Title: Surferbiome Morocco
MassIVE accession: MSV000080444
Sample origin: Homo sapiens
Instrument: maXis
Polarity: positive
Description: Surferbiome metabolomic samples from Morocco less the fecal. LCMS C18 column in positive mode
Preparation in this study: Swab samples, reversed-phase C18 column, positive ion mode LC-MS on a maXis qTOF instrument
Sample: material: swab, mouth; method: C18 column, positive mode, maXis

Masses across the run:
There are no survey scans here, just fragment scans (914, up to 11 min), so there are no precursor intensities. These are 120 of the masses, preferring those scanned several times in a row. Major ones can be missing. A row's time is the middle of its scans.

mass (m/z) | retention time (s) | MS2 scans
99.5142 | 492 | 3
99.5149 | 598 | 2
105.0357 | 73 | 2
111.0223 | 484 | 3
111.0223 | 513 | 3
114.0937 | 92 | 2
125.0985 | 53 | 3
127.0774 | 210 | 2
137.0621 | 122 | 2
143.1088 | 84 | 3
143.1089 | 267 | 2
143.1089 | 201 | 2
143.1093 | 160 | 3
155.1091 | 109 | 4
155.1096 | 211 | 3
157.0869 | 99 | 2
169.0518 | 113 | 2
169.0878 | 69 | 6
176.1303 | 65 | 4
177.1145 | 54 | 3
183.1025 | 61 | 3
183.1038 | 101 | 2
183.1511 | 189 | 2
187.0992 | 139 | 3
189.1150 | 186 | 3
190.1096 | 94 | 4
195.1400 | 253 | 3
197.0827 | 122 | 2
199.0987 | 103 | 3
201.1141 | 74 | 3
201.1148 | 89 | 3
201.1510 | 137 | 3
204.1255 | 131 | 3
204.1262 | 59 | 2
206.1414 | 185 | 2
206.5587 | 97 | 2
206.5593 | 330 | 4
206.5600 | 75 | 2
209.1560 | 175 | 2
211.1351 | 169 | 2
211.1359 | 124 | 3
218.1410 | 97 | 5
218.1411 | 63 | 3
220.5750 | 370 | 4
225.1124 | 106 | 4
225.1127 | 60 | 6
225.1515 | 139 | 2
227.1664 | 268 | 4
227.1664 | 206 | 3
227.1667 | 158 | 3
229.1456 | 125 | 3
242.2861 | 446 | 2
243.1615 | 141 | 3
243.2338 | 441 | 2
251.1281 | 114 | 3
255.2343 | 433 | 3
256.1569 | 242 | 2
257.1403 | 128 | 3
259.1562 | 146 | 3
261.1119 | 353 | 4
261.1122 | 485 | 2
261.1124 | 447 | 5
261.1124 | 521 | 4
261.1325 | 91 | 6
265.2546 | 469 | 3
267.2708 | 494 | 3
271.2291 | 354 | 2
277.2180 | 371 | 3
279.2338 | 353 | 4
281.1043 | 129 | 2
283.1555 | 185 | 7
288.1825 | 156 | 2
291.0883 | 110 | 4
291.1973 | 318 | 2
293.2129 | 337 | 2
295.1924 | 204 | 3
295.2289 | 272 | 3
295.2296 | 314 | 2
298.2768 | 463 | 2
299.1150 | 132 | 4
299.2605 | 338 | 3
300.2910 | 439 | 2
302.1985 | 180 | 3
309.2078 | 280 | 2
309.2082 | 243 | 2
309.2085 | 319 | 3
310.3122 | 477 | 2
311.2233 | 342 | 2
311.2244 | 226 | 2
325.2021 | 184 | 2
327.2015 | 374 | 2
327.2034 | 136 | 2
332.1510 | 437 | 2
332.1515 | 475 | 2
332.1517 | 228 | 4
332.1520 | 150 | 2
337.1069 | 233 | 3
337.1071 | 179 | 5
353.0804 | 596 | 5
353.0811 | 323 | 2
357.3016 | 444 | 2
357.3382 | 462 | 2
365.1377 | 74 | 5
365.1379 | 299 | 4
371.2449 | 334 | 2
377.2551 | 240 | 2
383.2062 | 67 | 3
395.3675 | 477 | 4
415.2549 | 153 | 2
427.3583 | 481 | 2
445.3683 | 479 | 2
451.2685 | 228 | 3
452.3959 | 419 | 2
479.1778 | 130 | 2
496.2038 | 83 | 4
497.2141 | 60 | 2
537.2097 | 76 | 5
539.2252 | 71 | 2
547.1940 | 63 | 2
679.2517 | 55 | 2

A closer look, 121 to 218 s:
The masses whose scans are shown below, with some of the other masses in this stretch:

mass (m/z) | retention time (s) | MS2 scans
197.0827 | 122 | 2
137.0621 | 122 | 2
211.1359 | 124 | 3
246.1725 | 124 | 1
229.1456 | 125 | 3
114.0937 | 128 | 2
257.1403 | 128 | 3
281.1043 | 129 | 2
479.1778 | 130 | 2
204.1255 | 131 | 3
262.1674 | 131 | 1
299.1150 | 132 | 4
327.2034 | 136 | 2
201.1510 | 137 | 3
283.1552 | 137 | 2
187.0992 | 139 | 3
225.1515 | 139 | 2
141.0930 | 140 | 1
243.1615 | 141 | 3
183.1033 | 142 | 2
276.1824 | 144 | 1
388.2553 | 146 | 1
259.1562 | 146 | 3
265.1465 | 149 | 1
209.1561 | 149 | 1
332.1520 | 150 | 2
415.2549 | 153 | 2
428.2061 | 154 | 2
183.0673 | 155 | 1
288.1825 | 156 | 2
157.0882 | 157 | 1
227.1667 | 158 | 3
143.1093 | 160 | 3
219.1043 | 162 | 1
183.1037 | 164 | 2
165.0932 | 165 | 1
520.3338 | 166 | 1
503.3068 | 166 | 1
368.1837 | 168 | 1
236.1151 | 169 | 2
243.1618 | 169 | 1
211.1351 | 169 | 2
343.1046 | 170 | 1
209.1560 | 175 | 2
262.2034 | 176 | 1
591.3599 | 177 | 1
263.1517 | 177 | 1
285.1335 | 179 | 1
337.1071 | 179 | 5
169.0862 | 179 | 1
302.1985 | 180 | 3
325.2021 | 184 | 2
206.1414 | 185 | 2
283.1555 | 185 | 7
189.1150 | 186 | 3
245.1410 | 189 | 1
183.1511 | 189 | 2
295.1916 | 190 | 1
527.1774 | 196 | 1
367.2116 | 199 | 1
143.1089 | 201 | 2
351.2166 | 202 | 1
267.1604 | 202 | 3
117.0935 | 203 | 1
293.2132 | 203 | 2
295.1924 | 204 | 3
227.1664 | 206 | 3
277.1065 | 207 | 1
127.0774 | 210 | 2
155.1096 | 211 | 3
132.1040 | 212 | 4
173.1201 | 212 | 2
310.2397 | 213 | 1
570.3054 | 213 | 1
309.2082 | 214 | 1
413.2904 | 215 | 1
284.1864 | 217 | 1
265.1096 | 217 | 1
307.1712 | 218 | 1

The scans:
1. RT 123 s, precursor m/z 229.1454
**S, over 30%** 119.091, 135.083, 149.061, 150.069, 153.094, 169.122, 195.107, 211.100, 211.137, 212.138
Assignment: Ion formula probably C12H21O4+. Some main peaks are unassigned, so the spectrum may be mixed.

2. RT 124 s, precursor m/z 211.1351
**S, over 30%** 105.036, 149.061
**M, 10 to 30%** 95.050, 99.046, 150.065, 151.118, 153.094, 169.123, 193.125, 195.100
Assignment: Ion C12H19O3+, likely [M+H]+ of C12H18O3; structure open.
Assigned peaks: m/z 193.125 C12H17O2+ loss of H2O; m/z 169.123 C10H17O2+ loss of C2H2O; m/z 149.061 C9H9O2+; m/z 105.036 C7H5O+; m/z 99.046 C5H7O2+; m/z 95.050 C6H7O+

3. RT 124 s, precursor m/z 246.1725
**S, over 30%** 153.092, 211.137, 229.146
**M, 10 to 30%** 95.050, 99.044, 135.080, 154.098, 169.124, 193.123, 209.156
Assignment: The ion is C12H24NO4+.
Assigned peaks: m/z 229.146 C12H21O4+ loss of NH3; m/z 211.137 C12H19O3+ loss of H2O + NH3; m/z 193.123 C12H17O2+ loss of 2 H2O + NH3; m/z 169.124 C10H17O2+ loss of C2H7NO2; m/z 153.092 C9H13O2+; m/z 135.080 C9H11O+; m/z 99.044 C5H7O2+; m/z 95.050 C6H7O+

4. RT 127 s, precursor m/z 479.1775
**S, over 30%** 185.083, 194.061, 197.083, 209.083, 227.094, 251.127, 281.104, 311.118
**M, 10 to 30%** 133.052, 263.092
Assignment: [M+H]+ of C20H30O13. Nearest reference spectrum Kelampayoside A, COc1cc(OC2OC(COC3OCC(O)(CO)C3O)C(O)C(O)C2O)cc(OC)c1OC; the fit is partial, so an isomer is as likely. Could also be 2-[(3,4,5-trihydroxyoxan-2-yl)oxymethyl]-6-(3,4,5-trimethoxyphenoxy)oxane-3,4,5-triol (COc1cc(OC2OC(COC3OCC(O)C(O)C3O)C(O)C(O)C2O)cc(OC)c1OC). Class: Organooxygen compounds.
Assigned peaks: m/z 311.118 C15H19O7+; m/z 281.104 C14H17O6+; m/z 263.092 C14H15O5+; m/z 227.094 C11H15O5+; m/z 209.083 C11H13O4+; m/z 197.083 C10H13O4+; m/z 185.083 C9H13O4+

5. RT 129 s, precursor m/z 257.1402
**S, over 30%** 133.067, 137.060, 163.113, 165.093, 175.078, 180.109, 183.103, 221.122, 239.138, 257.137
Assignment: Tentative formulas, best first: C13H21O5+ 0.51. If right, neutral C13H20O5, [M+H]+. If C13H21O5+: fragment formulas: 183.103 C10H15O3+, 175.078 C11H11O2+, 165.093 C10H13O2+, 163.113 C11H15O+, 137.060 C8H9O2+, 133.067 C9H9O+. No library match.

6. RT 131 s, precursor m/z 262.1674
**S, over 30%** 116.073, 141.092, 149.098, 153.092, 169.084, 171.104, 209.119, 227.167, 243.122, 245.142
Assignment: Neutral losses: NH3 to 245.142, C3H9NO2 to 171.104. Fragments with one fitting formula: 116.073 C5H10NO2+. Formula: undetermined. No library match.

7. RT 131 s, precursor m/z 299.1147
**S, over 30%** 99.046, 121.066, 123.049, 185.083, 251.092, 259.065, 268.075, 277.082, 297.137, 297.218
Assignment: Ion formula probably C14H19O7+. May be an in-source fragment. Some main peaks are unassigned, so the spectrum may be mixed.

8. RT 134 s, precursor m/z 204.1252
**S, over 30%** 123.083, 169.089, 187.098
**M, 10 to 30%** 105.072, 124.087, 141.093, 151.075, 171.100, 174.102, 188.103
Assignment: Ion formula probably C9H18NO4+.
Assigned peaks: m/z 187.098 C9H15O4+ loss of NH3; m/z 151.075 C9H11O2+ loss of 2 H2O + NH3; m/z 141.093 C8H13O2+ loss of CH5NO2; m/z 123.083 C8H11O+; m/z 105.072 C8H9+

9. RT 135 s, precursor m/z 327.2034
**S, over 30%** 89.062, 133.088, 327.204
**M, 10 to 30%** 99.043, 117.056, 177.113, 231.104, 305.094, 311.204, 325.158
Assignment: [M+H]+ of C14H30O8; best candidate, uncertain: heptaethylene glycol, OCCOCCOCCOCCOCCOCCOCCO. Some main peaks are unassigned, so the spectrum may be mixed.

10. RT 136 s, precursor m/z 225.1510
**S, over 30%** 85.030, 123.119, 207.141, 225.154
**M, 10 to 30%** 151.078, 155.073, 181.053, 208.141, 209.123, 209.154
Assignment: Ion formula probably C13H21O3+.
Possible structures for C13H20O3 [M+H]+ (probability): CC(=O)C=CC12OC1(C)CC(O)CC2(C)C (13%); Annuionone A, CC(=O)CCC1C2(C)COC1(C)CC(=O)C2 (4%); not listed (83%)
Assigned peaks: m/z 207.141 C13H19O2+ loss of H2O; m/z 155.073 C8H11O3+ loss of C5H10; m/z 151.078 C9H11O2+ loss of C4H10O; m/z 123.119 C9H15+; m/z 85.030 C4H5O2+

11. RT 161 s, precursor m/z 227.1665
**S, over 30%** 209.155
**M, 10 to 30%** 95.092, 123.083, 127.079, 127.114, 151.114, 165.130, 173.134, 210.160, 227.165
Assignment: Ion formula probably C13H23O3+.
Assigned peaks: m/z 227.165 C13H23O3+ precursor; m/z 209.155 C13H21O2+ loss of H2O; m/z 173.134 C13H17+ loss of 3 H2O; m/z 165.130 C11H17O+ loss of C2H6O2; m/z 151.114 C10H15O+ loss of C3H8O2; m/z 127.114 C8H15O+; m/z 123.083 C8H11O+

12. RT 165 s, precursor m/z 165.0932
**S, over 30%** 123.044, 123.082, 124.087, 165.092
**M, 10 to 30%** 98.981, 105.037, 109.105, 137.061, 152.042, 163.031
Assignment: Ion formula probably C10H13O2+.

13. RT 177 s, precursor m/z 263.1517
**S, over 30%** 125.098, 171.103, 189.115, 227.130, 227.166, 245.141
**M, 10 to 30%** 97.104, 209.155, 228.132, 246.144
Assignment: Ion C12H23O6+, likely [M+H]+ of C12H22O6; structure open.
Assigned peaks: m/z 245.141 C12H21O5+ loss of H2O; m/z 227.130 C12H19O4+ loss of 2 H2O; m/z 189.115 C9H17O4+ loss of C3H6O2; m/z 171.103 C9H15O3+ loss of C3H8O3; m/z 125.098 C8H13O+

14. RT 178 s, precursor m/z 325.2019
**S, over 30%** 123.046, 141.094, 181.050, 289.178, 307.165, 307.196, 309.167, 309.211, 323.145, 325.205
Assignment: Ion formula probably C18H29O5+. This spectrum alone may not be enough to confirm it.

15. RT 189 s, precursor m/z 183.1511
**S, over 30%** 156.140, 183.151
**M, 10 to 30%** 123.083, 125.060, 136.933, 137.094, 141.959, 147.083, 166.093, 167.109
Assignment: Ion C10H19N2O+, likely [M+H]+ of C10H18N2O; structure open. A better scan would help confirm this.
Assigned peaks: m/z 183.151 C10H19N2O+ precursor; m/z 156.140 C9H18NO+ loss of HCN; m/z 123.083 C8H11O+ loss of C2H8N2

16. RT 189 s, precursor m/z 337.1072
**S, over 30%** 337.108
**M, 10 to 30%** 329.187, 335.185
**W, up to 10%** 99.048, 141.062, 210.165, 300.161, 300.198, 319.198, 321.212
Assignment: Ion formula probably C18H18NaO5+. A better scan would help confirm this.

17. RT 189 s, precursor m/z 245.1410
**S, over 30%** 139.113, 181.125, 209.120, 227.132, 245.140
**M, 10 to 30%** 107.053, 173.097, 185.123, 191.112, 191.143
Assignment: Ion formula probably C12H21O5+.

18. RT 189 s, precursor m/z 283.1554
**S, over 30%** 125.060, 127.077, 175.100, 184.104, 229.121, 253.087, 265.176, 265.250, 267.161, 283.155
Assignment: Ion formula probably C15H23O5+.

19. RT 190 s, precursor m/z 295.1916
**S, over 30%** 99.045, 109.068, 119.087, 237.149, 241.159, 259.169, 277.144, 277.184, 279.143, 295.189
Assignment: Neutral losses: 2 H2O to 259.169, 3 H2O to 241.159. Formula: undetermined. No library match.

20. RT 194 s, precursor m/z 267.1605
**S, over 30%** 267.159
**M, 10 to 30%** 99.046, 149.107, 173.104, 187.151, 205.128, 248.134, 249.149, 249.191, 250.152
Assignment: The ion is C15H23O4+.

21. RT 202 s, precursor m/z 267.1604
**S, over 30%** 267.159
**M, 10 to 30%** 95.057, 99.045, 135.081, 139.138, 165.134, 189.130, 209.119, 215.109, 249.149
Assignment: [M+H]+ of C15H22O4; best candidate, uncertain: CC1=COC2OC3(C)CCC4C(C)CCC1C24OO3.

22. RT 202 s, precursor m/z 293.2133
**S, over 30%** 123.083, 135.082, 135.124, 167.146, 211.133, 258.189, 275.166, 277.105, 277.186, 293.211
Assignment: Ion formula probably C18H29O3+. Some main peaks are unassigned, so the spectrum may be mixed.

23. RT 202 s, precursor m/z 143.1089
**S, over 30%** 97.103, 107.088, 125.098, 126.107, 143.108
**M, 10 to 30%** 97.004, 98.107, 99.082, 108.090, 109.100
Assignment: Ion C8H15O2+, likely [M+H]+ of C8H14O2; structure open.
Possible structures for C8H14O2 [M+H]+ (probability): CCCC1CCCC(=O)O1 (11%); 3,4-diethyloxolan-2-one, CCC1COC(=O)C1CC (3%); not listed (86%)
Assigned peaks: m/z 143.108 C8H15O2+ precursor; m/z 125.098 C8H13O+ loss of H2O; m/z 107.088 C8H11+ loss of 2 H2O; m/z 99.082 C6H11O+ loss of C2H4O; m/z 97.103 C7H13+ loss of CH2O2

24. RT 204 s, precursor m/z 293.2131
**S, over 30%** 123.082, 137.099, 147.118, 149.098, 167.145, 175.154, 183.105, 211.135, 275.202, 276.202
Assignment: The ion is C18H29O3+.
Assigned peaks: m/z 275.202 C18H27O2+ loss of H2O; m/z 211.135 C12H19O3+ loss of C6H10; m/z 183.105 C10H15O3+; m/z 167.145 C11H19O+; m/z 149.098 C10H13O+; m/z 147.118 C11H15+; m/z 123.082 C8H11O+

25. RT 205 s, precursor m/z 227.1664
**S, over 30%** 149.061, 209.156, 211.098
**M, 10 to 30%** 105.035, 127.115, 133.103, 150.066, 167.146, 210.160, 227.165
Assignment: Ion formula probably C13H23O3+. Some main peaks are unassigned, so the spectrum may be mixed.

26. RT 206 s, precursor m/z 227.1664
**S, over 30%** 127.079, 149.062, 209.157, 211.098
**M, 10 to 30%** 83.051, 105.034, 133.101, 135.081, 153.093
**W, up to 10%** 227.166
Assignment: Ion C13H23O3+, likely [M+H]+ of C13H22O3; structure open. Some main peaks are unassigned, so the spectrum may be mixed.

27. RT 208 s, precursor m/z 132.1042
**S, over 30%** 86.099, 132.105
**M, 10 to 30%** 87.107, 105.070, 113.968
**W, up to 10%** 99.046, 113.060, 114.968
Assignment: The ion is C6H14NO2+. A better scan would help confirm this.

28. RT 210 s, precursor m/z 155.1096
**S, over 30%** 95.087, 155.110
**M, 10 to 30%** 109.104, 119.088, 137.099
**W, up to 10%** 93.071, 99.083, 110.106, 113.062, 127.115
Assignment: Ion C9H15O2+, likely [M+H]+ of C9H14O2; structure open.
Possible structures for C9H14O2 [M+H]+ (probability): 5-pent-1-enyloxolan-2-one, CCCC=CC1CCC(=O)O1 (14%); 5-(3-methylbut-1-enyl)oxolan-2-one, CC(C)C=CC1CCC(=O)O1 (4%); not listed (82%)
Assigned peaks: m/z 155.110 C9H15O2+ precursor; m/z 137.099 C9H13O+ loss of H2O; m/z 127.115 C8H15O+ loss of CO; m/z 119.088 C9H11+ loss of 2 H2O; m/z 113.062 C6H9O2+ loss of C3H6; m/z 95.087 C7H11+ loss of C2H4O2; m/z 93.071 C7H9+ loss of C2H6O2

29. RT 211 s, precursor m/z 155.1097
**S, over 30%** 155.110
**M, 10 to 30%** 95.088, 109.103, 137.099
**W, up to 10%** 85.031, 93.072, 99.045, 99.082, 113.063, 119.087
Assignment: Ion C9H15O2+, likely [M+H]+ of C9H14O2; structure open.
Possible structures for C9H14O2 [M+H]+ (probability): 5-pent-1-enyloxolan-2-one, CCCC=CC1CCC(=O)O1 (14%); 5-(3-methylbut-1-enyl)oxolan-2-one, CC(C)C=CC1CCC(=O)O1 (4%); not listed (82%)
Assigned peaks: m/z 155.110 C9H15O2+ precursor; m/z 119.087 C9H11+ loss of 2 H2O; m/z 109.103 C8H13+ loss of CH2O2; m/z 99.082 C6H11O+ loss of C3H4O; m/z 99.045 C5H7O2+ loss of C4H8; m/z 95.088 C7H11+ loss of C2H4O2; m/z 93.072 C7H9+ loss of C2H6O2

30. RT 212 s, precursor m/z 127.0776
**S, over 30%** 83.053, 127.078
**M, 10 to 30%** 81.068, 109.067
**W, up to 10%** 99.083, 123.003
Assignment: The ion is C7H11O2+. A better scan would help confirm this.

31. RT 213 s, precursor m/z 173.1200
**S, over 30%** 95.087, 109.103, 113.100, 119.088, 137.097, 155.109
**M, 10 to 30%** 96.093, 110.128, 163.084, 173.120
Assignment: Ion C9H17O3+, likely [M+H]+ of C9H16O3; structure open.

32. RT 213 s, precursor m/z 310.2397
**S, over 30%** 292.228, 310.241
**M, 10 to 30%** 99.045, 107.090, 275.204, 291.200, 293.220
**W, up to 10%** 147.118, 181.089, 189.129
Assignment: The ion is C18H32NO3+.
Assigned peaks: m/z 310.241 C18H32NO3+ precursor; m/z 292.228 C18H30NO2+ loss of H2O; m/z 275.204 C18H27O2+ loss of H2O + NH3; m/z 181.089 C10H13O3+; m/z 147.118 C11H15+; m/z 99.045 C5H7O2+

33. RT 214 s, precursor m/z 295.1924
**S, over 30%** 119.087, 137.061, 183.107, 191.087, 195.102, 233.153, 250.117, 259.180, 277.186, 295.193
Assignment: Ion formula probably C17H27O4+.

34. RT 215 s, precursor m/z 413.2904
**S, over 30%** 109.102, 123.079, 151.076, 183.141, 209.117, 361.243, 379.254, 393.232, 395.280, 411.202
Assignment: Neutral losses: H2O to 395.280. Fragments with one fitting formula: 109.102 C8H13+. Formula: undetermined. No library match.

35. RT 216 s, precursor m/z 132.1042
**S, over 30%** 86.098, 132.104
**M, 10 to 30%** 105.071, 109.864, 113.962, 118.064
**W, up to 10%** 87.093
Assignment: [M+H]+ of C6H13NO2; a weak lead is Leucine, CC(C)CC(N)C(=O)O or something close to it. A better scan would help confirm this.
Assigned peaks: m/z 132.104 C6H14NO2+ precursor; m/z 86.098 C5H12N+ loss of CH2O2

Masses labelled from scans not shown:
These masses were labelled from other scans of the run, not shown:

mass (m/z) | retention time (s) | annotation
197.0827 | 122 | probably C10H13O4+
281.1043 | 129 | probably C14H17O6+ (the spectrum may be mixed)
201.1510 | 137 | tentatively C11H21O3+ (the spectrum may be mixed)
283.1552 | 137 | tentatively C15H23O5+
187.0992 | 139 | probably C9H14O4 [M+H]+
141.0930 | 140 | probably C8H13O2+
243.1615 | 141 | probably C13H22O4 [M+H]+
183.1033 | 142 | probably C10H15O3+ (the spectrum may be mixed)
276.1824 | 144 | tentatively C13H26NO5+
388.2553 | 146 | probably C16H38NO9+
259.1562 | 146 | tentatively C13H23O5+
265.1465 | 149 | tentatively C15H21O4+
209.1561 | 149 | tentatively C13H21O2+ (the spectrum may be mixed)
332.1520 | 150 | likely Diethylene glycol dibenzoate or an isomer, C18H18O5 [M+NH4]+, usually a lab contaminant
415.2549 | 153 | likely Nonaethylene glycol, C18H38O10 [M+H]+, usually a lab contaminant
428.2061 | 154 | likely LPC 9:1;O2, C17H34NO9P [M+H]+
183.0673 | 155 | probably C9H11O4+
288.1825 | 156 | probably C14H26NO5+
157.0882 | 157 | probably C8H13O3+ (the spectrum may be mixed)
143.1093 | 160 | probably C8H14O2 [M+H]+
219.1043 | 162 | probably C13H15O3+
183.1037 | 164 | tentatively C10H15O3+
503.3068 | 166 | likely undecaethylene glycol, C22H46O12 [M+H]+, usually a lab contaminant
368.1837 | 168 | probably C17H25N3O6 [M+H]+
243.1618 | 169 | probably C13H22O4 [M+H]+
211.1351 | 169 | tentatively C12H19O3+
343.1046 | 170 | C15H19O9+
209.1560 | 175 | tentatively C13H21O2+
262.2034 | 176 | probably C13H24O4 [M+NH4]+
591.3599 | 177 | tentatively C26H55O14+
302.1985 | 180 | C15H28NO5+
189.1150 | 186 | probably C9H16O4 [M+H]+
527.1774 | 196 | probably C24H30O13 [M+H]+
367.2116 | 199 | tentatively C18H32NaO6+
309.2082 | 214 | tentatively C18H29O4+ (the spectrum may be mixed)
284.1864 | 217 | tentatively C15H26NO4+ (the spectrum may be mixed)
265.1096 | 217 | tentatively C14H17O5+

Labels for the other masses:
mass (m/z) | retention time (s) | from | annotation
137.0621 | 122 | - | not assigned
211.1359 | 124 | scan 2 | probably C12H18O3 [M+H]+
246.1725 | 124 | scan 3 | C12H24NO4+
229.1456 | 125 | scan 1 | tentatively C12H21O4+ (the spectrum may be mixed)
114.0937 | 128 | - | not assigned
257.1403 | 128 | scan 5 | not assigned
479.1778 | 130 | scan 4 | tentatively Kelampayoside A or an isomer, C20H30O13 [M+H]+
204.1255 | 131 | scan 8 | tentatively C9H18NO4+
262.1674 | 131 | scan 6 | not assigned
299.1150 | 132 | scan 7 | tentatively C14H19O7+ (the spectrum may be mixed)
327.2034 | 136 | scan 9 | tentatively heptaethylene glycol, C14H30O8 [M+H]+ (the spectrum may be mixed), usually a lab contaminant
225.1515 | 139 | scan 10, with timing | probably [M+H-H2O]+ of the molecule that gives 243.1615 (C13H22O4)
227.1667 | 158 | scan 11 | tentatively C13H23O3+
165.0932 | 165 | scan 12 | tentatively C10H13O2+
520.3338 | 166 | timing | probably [M+NH4]+ of the molecule that gives 503.3068 (likely undecaethylene glycol), usually a lab contaminant
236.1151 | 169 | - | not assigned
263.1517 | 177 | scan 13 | probably C12H22O6 [M+H]+
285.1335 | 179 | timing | probably [M+Na]+ of the molecule that gives 263.1517 (C12H22O6)
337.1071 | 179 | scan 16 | tentatively C18H18NaO5+
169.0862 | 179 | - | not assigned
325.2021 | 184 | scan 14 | tentatively C18H29O5+
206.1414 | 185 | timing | probably [M+NH4]+ of the molecule that gives 189.1150 (C9H16O4)
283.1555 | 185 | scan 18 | tentatively C15H23O5+
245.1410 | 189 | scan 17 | tentatively C12H21O5+
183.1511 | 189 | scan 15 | probably C10H18N2O [M+H]+
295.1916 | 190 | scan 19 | not assigned
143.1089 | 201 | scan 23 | probably C8H14O2 [M+H]+
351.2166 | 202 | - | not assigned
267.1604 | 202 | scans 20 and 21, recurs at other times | tentatively CC1=COC2OC3(C)CCC4C(C)CCC1C24OO3, C15H22O4 [M+H]+ (perhaps background, or a peak's tail)
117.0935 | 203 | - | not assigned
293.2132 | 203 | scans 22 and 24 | tentatively C18H29O3+ (the spectrum may be mixed)
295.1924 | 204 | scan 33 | tentatively C17H27O4+
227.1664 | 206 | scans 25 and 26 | probably C13H22O3 [M+H]+ (the spectrum may be mixed)
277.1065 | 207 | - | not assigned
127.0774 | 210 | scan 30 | probably C7H11O2+
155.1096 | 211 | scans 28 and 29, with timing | probably [M+H-H2O]+ of the molecule that gives 173.1201 (C9H16O3)
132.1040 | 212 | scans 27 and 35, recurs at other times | tentatively Leucine or an isomer, C6H13NO2 [M+H]+ (perhaps background, or a peak's tail)
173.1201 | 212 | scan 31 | probably C9H16O3 [M+H]+
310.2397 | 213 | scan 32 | C18H32NO3+
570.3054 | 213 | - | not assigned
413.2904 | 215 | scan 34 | not assigned
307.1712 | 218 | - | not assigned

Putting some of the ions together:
- At 141 s, 2 masses probably come from one molecule, C13H22O4: 243.1615 [M+H]+ and 225.1515 [M+H-H2O]+.
- At 166 s, 2 masses probably come from one molecule, likely undecaethylene glycol (C22H46O12), usually a lab contaminant: 503.3068 [M+H]+ and 520.3338 [M+NH4]+.
- At 177 s, 2 masses probably come from one molecule, C12H22O6: 263.1517 [M+H]+ and 285.1335 [M+Na]+.
- At 186 s, 2 masses probably come from one molecule, C9H16O4: 189.1150 [M+H]+ and 206.1414 [M+NH4]+.
- At 212 s, 2 masses probably come from one molecule, C9H16O3: 173.1201 [M+H]+ and 155.1096 [M+H-H2O]+.